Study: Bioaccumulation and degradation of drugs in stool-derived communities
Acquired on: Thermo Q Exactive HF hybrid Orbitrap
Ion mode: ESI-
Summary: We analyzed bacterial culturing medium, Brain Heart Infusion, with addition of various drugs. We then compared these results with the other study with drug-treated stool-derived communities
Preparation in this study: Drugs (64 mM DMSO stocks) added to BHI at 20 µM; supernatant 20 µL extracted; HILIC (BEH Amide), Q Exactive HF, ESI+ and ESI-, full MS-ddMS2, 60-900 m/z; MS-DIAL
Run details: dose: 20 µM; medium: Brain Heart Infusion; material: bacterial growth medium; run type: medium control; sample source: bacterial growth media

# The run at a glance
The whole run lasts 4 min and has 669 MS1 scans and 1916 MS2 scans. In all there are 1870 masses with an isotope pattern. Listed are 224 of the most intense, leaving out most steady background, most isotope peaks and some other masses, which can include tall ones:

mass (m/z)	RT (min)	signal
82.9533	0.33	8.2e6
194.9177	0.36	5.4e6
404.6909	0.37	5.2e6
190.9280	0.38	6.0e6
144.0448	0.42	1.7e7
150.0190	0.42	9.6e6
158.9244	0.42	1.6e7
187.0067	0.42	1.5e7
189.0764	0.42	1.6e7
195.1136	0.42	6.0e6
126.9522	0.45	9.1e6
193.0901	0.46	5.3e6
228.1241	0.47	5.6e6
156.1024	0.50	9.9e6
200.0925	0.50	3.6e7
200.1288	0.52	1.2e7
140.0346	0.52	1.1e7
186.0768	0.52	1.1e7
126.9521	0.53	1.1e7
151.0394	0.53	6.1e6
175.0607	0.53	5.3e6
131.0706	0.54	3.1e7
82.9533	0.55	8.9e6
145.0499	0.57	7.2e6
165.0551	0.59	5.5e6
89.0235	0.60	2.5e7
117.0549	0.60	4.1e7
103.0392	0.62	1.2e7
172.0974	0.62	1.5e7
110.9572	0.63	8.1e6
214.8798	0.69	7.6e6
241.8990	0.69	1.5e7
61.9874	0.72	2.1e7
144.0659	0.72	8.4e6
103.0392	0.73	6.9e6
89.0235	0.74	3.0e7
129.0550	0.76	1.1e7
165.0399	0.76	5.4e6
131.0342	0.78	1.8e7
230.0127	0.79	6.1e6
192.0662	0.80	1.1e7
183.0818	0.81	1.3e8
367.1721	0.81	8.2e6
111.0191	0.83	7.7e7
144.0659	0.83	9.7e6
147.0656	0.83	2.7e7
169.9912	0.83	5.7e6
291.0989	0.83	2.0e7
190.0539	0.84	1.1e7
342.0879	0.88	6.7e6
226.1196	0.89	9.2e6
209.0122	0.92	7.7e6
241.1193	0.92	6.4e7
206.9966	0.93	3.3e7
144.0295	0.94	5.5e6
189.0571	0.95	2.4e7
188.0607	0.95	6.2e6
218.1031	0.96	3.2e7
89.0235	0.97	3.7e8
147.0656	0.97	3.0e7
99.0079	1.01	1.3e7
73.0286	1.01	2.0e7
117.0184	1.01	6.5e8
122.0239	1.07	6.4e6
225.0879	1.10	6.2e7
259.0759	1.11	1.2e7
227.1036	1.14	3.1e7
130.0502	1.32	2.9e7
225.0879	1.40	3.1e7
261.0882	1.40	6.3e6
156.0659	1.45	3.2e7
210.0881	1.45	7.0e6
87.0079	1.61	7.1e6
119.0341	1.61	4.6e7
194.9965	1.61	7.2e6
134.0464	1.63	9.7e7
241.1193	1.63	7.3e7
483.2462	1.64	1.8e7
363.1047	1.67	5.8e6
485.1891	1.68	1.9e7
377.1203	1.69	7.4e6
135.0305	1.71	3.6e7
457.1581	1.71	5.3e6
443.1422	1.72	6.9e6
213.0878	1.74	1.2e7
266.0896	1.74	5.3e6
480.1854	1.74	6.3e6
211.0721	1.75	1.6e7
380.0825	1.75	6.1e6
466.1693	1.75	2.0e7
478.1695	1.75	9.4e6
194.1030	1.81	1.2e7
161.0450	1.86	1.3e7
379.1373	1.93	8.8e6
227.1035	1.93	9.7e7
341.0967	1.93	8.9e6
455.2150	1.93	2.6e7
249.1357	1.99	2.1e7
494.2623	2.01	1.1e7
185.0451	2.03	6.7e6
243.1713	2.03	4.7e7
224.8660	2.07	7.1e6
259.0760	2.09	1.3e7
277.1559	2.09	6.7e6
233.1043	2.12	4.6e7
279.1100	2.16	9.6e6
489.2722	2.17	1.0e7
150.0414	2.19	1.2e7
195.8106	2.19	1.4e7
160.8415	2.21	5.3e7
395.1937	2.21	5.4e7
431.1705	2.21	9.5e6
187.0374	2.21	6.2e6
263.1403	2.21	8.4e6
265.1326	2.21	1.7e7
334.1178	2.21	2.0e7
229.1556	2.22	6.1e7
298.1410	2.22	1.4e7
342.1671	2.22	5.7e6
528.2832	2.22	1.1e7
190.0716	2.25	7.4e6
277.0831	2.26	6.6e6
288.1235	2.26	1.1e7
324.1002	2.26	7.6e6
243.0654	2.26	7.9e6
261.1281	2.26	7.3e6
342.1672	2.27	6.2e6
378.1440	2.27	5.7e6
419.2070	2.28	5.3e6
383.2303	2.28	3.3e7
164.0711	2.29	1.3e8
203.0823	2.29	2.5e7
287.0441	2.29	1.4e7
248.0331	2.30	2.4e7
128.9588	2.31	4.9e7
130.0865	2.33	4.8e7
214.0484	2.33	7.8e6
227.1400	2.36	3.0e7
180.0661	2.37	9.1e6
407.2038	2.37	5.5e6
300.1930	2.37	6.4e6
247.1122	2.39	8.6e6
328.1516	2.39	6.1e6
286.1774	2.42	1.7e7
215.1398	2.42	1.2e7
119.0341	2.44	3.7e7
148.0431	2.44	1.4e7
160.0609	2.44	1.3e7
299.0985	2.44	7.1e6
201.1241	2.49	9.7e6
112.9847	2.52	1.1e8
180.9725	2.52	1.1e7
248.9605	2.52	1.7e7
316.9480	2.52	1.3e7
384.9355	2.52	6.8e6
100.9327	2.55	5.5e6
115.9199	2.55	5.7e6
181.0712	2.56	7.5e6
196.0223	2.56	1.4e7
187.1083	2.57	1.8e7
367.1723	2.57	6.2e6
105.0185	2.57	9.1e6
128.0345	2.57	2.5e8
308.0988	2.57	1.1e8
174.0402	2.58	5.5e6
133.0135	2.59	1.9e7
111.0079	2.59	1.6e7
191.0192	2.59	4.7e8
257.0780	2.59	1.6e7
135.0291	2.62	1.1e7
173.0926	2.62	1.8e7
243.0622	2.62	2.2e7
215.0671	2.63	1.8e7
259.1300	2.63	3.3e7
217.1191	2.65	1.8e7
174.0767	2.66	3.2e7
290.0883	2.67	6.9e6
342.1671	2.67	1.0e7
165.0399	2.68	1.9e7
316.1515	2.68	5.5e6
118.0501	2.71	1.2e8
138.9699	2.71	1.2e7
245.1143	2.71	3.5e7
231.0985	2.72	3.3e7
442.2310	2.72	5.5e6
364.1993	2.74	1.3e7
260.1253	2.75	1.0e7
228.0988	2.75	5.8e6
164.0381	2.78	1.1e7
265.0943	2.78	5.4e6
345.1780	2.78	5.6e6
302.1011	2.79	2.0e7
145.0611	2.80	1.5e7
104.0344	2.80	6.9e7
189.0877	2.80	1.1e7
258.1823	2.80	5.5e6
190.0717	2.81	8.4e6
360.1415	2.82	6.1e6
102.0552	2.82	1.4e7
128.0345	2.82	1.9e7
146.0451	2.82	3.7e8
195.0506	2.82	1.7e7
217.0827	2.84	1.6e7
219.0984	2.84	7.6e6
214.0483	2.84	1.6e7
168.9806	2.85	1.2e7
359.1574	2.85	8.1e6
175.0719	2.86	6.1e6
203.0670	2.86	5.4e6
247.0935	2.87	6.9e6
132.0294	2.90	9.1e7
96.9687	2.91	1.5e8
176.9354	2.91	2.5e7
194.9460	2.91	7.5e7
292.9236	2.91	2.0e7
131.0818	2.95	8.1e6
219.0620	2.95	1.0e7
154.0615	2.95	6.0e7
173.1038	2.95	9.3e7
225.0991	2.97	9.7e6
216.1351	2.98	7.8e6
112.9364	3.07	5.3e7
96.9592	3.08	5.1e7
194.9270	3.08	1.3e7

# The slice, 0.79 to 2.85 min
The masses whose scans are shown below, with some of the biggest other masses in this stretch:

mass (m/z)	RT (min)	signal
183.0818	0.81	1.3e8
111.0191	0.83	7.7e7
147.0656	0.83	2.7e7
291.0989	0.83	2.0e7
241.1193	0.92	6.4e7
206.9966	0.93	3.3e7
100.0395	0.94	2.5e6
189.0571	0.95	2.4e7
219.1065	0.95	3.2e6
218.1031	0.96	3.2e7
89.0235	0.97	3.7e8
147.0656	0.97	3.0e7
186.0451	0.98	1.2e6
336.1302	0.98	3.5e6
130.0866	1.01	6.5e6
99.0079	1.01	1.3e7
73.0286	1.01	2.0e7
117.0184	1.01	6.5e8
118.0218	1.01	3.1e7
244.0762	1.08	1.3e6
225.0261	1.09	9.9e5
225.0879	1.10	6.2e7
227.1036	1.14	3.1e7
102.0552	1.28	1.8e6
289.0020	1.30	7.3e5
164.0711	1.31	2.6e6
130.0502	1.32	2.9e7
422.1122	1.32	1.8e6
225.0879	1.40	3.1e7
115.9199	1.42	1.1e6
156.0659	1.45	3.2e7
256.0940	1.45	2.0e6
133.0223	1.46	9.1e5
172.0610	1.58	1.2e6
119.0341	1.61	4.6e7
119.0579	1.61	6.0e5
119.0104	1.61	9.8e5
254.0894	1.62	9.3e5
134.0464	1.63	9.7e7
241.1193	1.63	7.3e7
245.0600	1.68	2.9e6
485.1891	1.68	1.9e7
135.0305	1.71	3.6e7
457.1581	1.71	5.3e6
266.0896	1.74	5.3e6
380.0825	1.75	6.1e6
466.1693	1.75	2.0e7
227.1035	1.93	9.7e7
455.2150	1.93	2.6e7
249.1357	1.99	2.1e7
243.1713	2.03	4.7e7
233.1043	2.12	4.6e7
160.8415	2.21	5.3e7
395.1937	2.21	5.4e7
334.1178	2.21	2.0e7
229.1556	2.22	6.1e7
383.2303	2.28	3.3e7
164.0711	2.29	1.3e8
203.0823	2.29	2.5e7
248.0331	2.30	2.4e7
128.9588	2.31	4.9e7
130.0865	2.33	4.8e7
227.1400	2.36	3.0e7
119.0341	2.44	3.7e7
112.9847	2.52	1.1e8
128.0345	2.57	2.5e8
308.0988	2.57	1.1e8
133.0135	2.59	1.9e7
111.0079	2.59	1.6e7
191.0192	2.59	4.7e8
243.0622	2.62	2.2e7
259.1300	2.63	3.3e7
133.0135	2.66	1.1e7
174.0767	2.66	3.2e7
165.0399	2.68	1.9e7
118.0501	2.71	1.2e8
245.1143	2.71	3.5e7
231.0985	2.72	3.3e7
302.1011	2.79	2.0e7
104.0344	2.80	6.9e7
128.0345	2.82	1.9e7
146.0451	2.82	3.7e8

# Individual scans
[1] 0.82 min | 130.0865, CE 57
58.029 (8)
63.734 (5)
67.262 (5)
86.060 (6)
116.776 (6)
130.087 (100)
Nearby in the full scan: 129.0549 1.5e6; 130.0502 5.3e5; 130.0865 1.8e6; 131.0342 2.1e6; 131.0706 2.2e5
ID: The ion is C6H12NO2-. This scan alone may not settle the call.

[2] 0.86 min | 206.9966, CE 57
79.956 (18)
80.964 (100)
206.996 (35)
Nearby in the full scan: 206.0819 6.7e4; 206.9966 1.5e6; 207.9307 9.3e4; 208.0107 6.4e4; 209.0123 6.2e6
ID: Likely formula C6H8O6S ([M-H]-, ion C6H7O6S-). Confidence 0.73.
Chance of each structure for C6H8O6S [M-H]-:
  2-(2,5-dioxooxolan-3-yl)ethanesulfonic acid, O=C1CC(CCS(=O)(=O)O)C(=O)O1: 14%
  furaneol sulfate, CC1=C(OS(=O)(=O)O)C(=O)C(C)O1: 7%
  2,7-dioxooxepane-4-sulfonic acid, O=C1CCC(S(=O)(=O)O)CC(=O)O1: 7%
  3-ethyl-2,5-dioxooxolane-3-sulfonic acid, CCC1(S(=O)(=O)O)CC(=O)OC1=O: 3%
  none of these: 69%
Peak assignments:
  80.964 = HO3S- (C6H6O3 lost)
  206.996 = precursor

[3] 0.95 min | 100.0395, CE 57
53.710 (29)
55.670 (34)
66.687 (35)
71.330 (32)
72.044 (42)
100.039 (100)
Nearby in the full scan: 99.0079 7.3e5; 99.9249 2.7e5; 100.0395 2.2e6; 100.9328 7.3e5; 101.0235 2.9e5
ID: The ion is C4H6NO2-. May be an in-source fragment.

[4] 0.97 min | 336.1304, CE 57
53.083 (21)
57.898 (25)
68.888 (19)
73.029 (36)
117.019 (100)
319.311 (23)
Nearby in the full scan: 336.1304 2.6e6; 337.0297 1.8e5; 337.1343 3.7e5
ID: Candidate ion formulas, none certain: C13H22NO9-, score 0.31.

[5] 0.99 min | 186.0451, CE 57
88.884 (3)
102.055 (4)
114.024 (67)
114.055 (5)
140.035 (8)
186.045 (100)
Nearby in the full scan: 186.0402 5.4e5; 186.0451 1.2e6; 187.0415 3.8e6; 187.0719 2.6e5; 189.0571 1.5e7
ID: Unknown.

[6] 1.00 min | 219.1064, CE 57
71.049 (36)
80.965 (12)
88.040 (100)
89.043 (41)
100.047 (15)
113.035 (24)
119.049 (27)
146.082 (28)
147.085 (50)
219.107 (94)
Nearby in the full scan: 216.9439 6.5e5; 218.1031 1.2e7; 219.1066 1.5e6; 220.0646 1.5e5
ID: Ion formula probably C9H16NO5-. The selected precursor is its M+1 isotope peak. Confidence 0.61.

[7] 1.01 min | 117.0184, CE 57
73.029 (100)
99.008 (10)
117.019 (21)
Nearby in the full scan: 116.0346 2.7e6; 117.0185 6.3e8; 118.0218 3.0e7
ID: Likely Succinic acid, O=C(O)CCC(=O)O (C4H6O4, [M-H]-). Confidence 0.72.
Chance of each structure for C4H6O4 [M-H]-:
  Succinic acid, O=C(O)CCC(=O)O: 72%
  none of these: 28%
Peak assignments:
  73.029 = C3H5O2- (CO2 lost)
  99.008 = C4H3O3- (H2O lost)
  117.019 = precursor

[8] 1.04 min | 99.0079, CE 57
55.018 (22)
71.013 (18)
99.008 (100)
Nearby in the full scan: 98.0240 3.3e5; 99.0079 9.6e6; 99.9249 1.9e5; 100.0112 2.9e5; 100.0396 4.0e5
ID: Likely formula C4H4O3 ([M-H]-, ion C4H3O3-). This scan alone may not settle the call. Confidence 0.90.
Chance of each structure for C4H4O3 [M-H]-:
  Succinic anhydride, O=C1CCC(=O)O1: 34%
  2-hydroxybuta-2,3-dienoic acid, C=C=C(O)C(=O)O: 12%
  4-oxobut-3-enoic acid, O=C=CCC(=O)O: 5%
  none of these: 49%
Peak assignments:
  55.018 = C3H3O- (CO2 lost)
  71.013 = C3H3O2- (CO lost)
  99.008 = precursor

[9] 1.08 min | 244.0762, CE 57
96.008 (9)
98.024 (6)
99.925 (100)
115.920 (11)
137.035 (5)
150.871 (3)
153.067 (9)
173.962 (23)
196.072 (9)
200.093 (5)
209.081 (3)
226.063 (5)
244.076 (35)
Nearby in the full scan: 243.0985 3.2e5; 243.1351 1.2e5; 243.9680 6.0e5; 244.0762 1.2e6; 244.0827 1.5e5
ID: Likely formula C9H15N3O3S ([M-H]-, ion C9H14N3O3S-). Much of the strong signal is not assigned to this ion.

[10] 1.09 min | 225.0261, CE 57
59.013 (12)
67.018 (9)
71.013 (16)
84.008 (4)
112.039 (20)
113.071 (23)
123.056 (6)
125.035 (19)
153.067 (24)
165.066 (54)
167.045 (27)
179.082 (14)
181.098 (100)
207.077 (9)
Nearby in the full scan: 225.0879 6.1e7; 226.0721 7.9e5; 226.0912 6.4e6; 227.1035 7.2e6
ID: No annotation. The spectrum may be mixed.

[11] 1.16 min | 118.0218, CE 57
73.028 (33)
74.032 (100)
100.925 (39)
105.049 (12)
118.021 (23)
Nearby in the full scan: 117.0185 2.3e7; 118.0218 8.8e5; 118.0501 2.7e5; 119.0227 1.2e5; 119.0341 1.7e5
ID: The ion is C4H5O4-. The selected precursor is its M+1 isotope peak.

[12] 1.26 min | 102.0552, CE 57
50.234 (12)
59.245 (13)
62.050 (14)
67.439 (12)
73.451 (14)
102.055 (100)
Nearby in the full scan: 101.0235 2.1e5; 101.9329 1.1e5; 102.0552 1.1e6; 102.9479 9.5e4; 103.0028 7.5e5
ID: Ion formula probably C4H8NO2-. May be an in-source fragment.

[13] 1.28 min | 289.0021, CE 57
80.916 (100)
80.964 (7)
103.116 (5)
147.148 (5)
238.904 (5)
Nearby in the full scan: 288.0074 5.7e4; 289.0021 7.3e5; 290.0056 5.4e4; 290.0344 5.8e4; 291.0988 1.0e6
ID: Likely inorganic or metal-containing ion. Confidence 0.65.

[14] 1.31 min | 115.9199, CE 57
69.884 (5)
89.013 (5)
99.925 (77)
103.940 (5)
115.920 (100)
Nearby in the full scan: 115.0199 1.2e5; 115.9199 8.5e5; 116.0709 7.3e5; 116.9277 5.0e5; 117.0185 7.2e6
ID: Likely inorganic or metal-containing ion. Confidence 0.65.

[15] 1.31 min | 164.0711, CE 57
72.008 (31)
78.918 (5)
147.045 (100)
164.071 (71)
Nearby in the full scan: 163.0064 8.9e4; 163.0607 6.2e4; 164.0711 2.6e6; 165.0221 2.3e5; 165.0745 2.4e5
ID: Likely formula C9H11NO2 ([M-H]-, ion C9H10NO2-). Confidence 0.86.
Chance of each structure for C9H11NO2 [M-H]-:
  Phenylalanine, NC(Cc1ccccc1)C(=O)O: 30%
  none of these: 70%
Peak assignments:
  72.008 = C2H2NO2- (C7H8 lost)
  147.045 = C9H7O2- (NH3 lost)
  164.071 = precursor

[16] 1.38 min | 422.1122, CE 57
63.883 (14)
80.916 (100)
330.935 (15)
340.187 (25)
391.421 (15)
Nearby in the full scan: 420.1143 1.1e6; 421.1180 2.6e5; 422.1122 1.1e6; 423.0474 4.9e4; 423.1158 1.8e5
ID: Ion formula probably C17H23BrN7O-. The selected precursor is its M+2 isotope peak.

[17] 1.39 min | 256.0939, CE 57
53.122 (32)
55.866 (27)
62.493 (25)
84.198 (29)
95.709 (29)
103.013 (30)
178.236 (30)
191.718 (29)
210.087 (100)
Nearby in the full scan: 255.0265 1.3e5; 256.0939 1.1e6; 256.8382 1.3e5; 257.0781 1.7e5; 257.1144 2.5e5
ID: The ion is C10H14N3O5-. Another ion of the same compound would help confirm this. Much of the strong signal is not assigned to this ion.

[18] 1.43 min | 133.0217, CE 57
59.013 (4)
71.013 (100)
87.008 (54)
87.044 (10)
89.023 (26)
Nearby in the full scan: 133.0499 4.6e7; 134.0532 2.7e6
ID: No confident match or formula. The spectrum may be mixed.

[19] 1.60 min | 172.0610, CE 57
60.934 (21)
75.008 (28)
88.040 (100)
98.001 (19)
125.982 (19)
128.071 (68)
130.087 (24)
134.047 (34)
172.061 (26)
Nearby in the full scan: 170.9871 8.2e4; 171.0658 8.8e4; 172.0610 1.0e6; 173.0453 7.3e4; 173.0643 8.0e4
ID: Likely formula C7H11NO4 ([M-H]-, ion C7H10NO4-). Confidence 0.87. Likely class: Carboxylic acids and derivatives.
Chance of each structure for C7H11NO4 [M-H]-:
  2-(2-oxobutanoylamino)propanoic acid, CCC(=O)C(=O)NC(C)C(=O)O: 18%
  none of these: 82%
Peak assignments:
  75.008 = C2H3O3- (C5H7NO lost)
  88.040 = C3H6NO2- (C4H4O2 lost)
  128.071 = C6H10NO2- (CO2 lost)
  172.061 = precursor

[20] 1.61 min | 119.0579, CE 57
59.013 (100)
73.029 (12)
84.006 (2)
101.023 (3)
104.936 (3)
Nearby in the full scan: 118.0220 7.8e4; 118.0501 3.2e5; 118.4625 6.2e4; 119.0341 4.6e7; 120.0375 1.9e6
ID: No annotation. The spectrum may be mixed.

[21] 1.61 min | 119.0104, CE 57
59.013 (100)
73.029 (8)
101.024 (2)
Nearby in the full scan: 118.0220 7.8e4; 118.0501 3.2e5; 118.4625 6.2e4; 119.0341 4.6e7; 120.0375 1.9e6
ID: Ion formula probably C2H3N2O4-. This scan alone may not settle the call. The spectrum may be mixed.

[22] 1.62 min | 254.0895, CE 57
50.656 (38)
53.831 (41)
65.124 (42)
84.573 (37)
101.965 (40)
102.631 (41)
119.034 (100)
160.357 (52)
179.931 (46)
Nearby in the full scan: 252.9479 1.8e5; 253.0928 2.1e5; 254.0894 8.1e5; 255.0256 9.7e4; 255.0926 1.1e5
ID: Ion formula probably C9H12N5O4-. Much of the strong signal is not assigned to this ion.

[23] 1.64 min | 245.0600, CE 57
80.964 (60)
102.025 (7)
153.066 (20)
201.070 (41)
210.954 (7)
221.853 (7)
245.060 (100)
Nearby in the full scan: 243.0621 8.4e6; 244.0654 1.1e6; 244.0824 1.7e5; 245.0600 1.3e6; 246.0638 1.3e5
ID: Candidate ion formulas, none certain: C9H13N2O4S-, score 0.86. The first would be C9H14N2O4S as [M-H]-. If C9H13N2O4S-: peaks explained: 201.070 C8H13N2O2S-, 153.066 C7H9N2O2-, 80.964 HO3S-. Losses from the precursor: CO2 to 201.070.

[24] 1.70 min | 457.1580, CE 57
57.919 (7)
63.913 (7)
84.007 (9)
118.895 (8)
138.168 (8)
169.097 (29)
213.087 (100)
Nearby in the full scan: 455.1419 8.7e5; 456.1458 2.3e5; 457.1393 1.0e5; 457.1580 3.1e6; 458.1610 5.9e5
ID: Candidate ion formulas, none certain: C18H25N4O10-, score 0.13.

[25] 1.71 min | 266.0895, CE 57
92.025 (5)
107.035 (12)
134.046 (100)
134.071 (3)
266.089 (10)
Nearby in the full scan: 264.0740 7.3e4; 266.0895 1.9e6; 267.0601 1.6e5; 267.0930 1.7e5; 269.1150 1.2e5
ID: Likely Adenosine, Nc1ncnc2c1ncn2C1OC(CO)C(O)C1O (C10H13N5O4, [M-H]-). Confidence 0.78.
Chance of each structure for C10H13N5O4 [M-H]-:
  Adenosine, Nc1ncnc2c1ncn2C1OC(CO)C(O)C1O: 78%
  none of these: 22%
Peak assignments:
  92.025 = C4H2N3- (C6H10N2O4 lost)
  134.046 = C5H4N5- deprotonated adenine
  266.089 = precursor

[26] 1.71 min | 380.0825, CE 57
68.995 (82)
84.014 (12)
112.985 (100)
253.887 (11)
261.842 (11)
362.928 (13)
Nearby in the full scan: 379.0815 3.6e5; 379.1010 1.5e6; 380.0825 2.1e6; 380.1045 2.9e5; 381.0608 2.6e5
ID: Appears at about the same time as scan 25, and the two masses fit one molecule, C10H13N5O4, as [M-H]- there and [M+CF3COO]- here. Likely Adenosine, Nc1ncnc2c1ncn2C1OC(CO)C(O)C1O (C10H13N5O4, [M+CF3COO]-). Another ion of the same compound would help confirm this. Confidence 0.73.
Peak assignments:
  68.995 = CF3-
  112.985 = C2F3O2-

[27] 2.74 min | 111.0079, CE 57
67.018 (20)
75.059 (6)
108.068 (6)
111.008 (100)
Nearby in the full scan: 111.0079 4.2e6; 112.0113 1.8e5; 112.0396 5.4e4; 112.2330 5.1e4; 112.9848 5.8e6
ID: Likely formula C5H4O3 ([M-H]-, ion C5H3O3-). Confidence 0.81.
Chance of each structure for C5H4O3 [M-H]-:
  3-Furoic acid, O=C(O)c1ccoc1: 36%
  2-Furoic acid, O=C(O)c1ccco1: 6%
  none of these: 58%
Peak assignments:
  67.018 = C4H3O- (CO2 lost)
  111.008 = precursor

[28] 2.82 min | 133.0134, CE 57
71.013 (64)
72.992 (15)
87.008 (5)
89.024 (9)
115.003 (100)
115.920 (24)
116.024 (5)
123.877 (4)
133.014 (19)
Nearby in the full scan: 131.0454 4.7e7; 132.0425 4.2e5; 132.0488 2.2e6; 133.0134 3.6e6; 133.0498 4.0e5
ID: C4H6O5, seen as [M-H]-. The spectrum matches Malic acid, O=C(O)CC(O)C(=O)O (MSI level 2). Belongs to Organic acids and derivatives > Hydroxy acids and derivatives.
Peak assignments:
  71.013 = C3H3O2- (CH2O3 lost)
  72.992 = C2HO3- (C2H4O2 lost)
  87.008 = C3H3O3- (CH2O2 lost)
  89.024 = C3H5O3- (CO2 lost)
  115.003 = C4H3O4- (H2O lost)
  133.014 = precursor

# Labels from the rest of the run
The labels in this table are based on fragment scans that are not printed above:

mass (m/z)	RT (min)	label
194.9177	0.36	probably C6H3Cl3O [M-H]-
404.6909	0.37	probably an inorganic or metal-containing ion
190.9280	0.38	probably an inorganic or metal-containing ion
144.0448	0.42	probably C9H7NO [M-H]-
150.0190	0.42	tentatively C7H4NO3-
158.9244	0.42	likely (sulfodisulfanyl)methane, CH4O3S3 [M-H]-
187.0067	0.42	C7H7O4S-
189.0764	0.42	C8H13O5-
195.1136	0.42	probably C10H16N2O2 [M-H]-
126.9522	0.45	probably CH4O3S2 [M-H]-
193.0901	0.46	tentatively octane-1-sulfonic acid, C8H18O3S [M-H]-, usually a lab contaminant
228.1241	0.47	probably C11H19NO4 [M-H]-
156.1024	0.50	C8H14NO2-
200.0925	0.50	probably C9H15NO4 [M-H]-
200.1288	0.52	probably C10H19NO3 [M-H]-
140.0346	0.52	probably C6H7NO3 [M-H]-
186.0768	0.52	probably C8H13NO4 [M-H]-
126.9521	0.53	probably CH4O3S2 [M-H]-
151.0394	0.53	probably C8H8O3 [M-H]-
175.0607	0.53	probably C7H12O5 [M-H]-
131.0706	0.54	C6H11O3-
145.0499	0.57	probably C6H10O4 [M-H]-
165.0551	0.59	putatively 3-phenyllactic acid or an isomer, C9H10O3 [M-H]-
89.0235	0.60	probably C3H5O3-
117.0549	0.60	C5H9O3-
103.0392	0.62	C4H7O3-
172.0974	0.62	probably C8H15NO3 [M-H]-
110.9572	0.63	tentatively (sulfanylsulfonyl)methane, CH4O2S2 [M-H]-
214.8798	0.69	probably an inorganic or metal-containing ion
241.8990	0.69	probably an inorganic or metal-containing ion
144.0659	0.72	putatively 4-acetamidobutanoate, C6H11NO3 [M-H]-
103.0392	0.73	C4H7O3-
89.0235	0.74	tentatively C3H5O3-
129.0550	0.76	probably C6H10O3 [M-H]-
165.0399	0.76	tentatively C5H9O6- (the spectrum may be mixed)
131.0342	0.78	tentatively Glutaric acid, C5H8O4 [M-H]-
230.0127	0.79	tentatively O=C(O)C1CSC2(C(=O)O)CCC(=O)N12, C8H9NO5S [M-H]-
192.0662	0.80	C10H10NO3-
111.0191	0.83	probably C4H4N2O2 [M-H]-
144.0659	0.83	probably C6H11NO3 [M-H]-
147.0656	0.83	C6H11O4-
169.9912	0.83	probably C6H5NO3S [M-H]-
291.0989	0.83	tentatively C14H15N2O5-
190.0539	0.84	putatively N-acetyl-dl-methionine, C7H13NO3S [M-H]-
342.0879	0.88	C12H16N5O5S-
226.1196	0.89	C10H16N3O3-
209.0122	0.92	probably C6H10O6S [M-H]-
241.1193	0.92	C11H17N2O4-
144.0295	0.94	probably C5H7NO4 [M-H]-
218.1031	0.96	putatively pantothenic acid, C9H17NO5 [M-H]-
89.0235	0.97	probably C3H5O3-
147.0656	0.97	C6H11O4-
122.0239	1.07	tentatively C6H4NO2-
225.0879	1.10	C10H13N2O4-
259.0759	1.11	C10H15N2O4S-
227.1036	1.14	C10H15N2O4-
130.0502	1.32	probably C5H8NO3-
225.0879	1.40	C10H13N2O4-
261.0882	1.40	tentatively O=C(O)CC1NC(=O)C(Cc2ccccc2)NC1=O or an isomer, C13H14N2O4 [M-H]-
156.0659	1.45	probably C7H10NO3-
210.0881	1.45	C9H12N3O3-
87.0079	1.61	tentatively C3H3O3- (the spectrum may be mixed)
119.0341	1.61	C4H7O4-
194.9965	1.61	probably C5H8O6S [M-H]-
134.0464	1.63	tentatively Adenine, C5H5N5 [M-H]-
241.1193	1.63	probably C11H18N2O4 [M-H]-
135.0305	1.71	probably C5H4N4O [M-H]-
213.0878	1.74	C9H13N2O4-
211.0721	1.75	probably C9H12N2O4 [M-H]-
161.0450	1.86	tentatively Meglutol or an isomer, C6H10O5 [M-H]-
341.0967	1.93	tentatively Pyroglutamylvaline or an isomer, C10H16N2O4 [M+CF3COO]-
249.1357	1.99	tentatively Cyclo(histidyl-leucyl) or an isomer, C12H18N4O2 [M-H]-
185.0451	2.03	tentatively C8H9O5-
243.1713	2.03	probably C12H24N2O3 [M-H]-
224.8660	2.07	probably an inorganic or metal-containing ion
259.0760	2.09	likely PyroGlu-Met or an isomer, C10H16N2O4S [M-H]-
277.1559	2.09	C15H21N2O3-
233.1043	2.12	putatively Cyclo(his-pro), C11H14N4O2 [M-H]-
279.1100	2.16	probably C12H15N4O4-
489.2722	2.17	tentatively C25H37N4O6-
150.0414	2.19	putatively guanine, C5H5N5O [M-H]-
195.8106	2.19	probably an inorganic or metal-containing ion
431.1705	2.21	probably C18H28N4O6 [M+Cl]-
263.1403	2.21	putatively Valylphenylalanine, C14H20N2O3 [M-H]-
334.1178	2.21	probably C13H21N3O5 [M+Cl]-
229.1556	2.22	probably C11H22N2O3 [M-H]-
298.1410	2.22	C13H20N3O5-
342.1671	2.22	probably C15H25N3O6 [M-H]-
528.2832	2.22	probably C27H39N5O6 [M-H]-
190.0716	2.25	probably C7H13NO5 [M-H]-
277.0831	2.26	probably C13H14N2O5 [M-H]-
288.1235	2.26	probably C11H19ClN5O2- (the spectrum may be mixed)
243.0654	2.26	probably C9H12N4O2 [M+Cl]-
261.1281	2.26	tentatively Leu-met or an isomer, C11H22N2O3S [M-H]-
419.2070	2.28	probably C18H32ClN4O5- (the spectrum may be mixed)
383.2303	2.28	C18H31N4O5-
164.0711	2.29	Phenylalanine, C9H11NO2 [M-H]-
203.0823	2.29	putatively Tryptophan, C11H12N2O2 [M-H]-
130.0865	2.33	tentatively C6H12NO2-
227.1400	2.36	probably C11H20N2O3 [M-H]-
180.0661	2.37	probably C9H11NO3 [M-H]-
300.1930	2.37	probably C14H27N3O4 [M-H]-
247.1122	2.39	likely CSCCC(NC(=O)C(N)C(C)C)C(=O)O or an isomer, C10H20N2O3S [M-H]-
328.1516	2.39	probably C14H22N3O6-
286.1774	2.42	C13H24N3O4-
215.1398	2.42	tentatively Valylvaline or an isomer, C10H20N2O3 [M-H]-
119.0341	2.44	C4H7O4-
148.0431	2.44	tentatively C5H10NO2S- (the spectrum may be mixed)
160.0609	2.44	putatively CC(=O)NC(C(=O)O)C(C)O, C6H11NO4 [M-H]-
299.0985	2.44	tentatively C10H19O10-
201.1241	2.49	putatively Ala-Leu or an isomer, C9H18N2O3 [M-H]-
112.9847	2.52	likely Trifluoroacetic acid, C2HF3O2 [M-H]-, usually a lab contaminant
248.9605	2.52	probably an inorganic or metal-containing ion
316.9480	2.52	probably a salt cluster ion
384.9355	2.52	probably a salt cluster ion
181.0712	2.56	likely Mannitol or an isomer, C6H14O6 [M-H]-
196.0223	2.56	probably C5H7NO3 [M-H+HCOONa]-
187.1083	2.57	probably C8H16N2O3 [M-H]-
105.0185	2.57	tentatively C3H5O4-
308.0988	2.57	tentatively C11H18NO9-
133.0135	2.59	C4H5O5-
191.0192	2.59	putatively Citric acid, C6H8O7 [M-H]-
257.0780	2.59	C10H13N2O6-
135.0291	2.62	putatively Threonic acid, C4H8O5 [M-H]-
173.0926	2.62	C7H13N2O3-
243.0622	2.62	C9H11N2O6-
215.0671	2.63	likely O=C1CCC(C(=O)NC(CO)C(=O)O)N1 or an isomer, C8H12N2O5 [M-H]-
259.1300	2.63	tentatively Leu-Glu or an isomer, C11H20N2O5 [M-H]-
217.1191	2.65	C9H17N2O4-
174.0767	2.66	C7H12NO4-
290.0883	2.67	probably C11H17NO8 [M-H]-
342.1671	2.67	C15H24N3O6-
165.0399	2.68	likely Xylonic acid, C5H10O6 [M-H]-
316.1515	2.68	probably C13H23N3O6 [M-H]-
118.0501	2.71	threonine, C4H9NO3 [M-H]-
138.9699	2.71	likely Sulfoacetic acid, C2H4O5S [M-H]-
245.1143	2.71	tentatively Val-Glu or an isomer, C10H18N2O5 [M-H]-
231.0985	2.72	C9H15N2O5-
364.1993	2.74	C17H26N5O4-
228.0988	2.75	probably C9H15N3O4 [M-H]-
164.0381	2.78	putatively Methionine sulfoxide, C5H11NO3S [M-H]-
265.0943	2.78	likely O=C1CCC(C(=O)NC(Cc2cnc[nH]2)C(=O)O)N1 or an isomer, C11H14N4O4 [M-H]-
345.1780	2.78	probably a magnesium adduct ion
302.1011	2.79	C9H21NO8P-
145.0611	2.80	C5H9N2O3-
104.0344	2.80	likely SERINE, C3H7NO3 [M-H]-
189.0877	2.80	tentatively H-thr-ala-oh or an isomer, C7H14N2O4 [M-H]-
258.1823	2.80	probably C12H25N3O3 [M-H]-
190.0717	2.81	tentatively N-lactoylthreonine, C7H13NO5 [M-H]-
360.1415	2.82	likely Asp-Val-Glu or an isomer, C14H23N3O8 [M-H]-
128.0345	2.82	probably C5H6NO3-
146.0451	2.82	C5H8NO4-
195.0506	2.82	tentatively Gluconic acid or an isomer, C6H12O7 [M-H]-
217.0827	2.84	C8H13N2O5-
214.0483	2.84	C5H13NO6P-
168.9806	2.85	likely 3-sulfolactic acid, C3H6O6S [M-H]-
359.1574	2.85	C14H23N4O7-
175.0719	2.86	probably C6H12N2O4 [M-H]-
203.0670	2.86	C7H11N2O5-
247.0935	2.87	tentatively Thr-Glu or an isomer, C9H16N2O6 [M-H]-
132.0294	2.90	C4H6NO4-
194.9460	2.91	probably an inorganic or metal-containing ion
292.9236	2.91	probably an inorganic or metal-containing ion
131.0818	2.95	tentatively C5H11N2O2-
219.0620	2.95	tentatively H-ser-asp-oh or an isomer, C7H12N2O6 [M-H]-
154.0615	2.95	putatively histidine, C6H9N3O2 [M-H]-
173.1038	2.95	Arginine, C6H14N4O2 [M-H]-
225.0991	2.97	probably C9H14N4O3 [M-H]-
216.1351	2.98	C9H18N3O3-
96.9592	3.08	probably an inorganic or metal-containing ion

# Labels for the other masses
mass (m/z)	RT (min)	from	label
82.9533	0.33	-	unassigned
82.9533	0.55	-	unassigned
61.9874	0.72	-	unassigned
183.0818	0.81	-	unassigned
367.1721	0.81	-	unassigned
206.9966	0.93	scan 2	probably C6H8O6S [M-H]-
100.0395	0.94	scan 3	probably C4H6NO2-
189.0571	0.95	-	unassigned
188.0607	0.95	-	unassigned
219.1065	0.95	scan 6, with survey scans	probably an isotope peak of 218.1031
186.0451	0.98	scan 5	unassigned
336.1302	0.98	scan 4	unassigned
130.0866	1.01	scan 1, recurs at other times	probably C6H12NO2- (perhaps background, or a peak's tail)
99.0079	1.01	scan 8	probably C4H4O3 [M-H]-
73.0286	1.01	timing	probably an in-source fragment of the molecule that gives 117.0184 (likely Succinic acid)
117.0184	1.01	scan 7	likely Succinic acid, C4H6O4 [M-H]-
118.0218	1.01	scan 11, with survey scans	probably an isotope peak of 117.0184
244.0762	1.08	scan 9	probably C9H15N3O3S [M-H]- (the spectrum may be mixed)
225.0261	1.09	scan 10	unassigned
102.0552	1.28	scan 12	tentatively C4H8NO2-
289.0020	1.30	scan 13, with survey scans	probably an isotope peak of 287.0040
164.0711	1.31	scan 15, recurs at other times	probably C9H11NO2 [M-H]- (perhaps background, or a peak's tail)
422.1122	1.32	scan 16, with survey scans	probably an isotope peak of 420.1143
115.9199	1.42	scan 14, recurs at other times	probably an inorganic or metal-containing ion (perhaps background, or a peak's tail)
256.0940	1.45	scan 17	probably C10H14N3O5- (the spectrum may be mixed)
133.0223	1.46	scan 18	unassigned
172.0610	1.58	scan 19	probably C7H11NO4 [M-H]-
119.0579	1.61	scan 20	unassigned
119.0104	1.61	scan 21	tentatively C2H3N2O4- (the spectrum may be mixed)
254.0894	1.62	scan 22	tentatively C9H12N5O4- (the spectrum may be mixed)
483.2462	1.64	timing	probably [2M-H]- of the molecule that gives 241.1193 (C11H18N2O4)
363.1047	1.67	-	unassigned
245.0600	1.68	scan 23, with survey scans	probably an isotope peak of 243.0621
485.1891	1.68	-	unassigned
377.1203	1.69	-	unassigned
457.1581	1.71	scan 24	unassigned
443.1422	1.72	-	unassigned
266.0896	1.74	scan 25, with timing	probably [M-H]- of the molecule that gives 380.0825 (likely Adenosine)
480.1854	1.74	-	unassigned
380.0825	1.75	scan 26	likely Adenosine, C10H13N5O4 [M+CF3COO]-
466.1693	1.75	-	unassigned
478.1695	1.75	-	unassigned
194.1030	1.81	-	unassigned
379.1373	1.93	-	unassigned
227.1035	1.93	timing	probably [M-H]- of the molecule that gives 341.0967 (tentatively Pyroglutamylvaline or an isomer)
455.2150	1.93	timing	probably [2M-H]- of the molecule that gives 341.0967 (tentatively Pyroglutamylvaline or an isomer)
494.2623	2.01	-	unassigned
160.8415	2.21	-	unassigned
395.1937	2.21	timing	probably [M-H]- of the molecule that gives 431.1705 (C18H28N4O6)
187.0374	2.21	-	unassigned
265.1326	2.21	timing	probably [M+Cl]- of the molecule that gives 229.1556 (C11H22N2O3)
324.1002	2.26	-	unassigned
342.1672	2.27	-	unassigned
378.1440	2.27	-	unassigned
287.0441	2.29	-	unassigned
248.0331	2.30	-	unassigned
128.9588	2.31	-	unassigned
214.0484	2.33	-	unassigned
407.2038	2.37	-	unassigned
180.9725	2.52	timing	probably [M-H+HCOONa]- of the molecule that gives 112.9847 (likely Trifluoroacetic acid), usually a lab contaminant
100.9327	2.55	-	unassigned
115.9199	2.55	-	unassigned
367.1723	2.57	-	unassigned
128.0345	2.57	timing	probably [M-H]- of the molecule that gives 196.0223 (C5H7NO3)
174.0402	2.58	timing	probably [M+HCOO]- of the molecule that gives 196.0223 (C5H7NO3)
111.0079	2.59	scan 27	probably C5H4O3 [M-H]-
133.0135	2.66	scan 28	putatively Malic acid, C4H6O5 [M-H]-
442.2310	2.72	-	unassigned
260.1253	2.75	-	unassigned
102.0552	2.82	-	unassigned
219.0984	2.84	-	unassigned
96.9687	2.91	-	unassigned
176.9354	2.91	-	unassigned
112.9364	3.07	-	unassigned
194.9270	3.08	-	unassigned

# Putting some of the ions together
- At 1.01 min, 2 masses probably come from one molecule, likely Succinic acid (C4H6O4): 117.0184 [M-H]- and 73.0286 fragment.
- At 1.63 min, 2 masses probably come from one molecule, C11H18N2O4: 241.1193 [M-H]- and 483.2462 [2M-H]-.
- At 1.75 min, 2 masses probably come from one molecule, likely Adenosine (C10H13N5O4): 380.0825 [M+CF3COO]- and 266.0896 [M-H]-.
- At 1.93 min, 3 masses probably come from one molecule, tentatively Pyroglutamylvaline or an isomer (C10H16N2O4): 341.0967 [M+CF3COO]-, 227.1035 [M-H]- and 455.2150 [2M-H]-.
- At 2.21 min, 2 masses probably come from one molecule, C18H28N4O6: 431.1705 [M+Cl]- and 395.1937 [M-H]-.
- At 2.22 min, 2 masses probably come from one molecule, C11H22N2O3: 229.1556 [M-H]- and 265.1326 [M+Cl]-.
- At 2.52 min, 2 masses probably come from one molecule, likely Trifluoroacetic acid (C2HF3O2), usually a lab contaminant: 112.9847 [M-H]- and 180.9725 [M-H+HCOONa]-.
- At 2.56 min, 3 masses probably come from one molecule, C5H7NO3: 196.0223 [M-H+HCOONa]-, 128.0345 [M-H]- and 174.0402 [M+HCOO]-.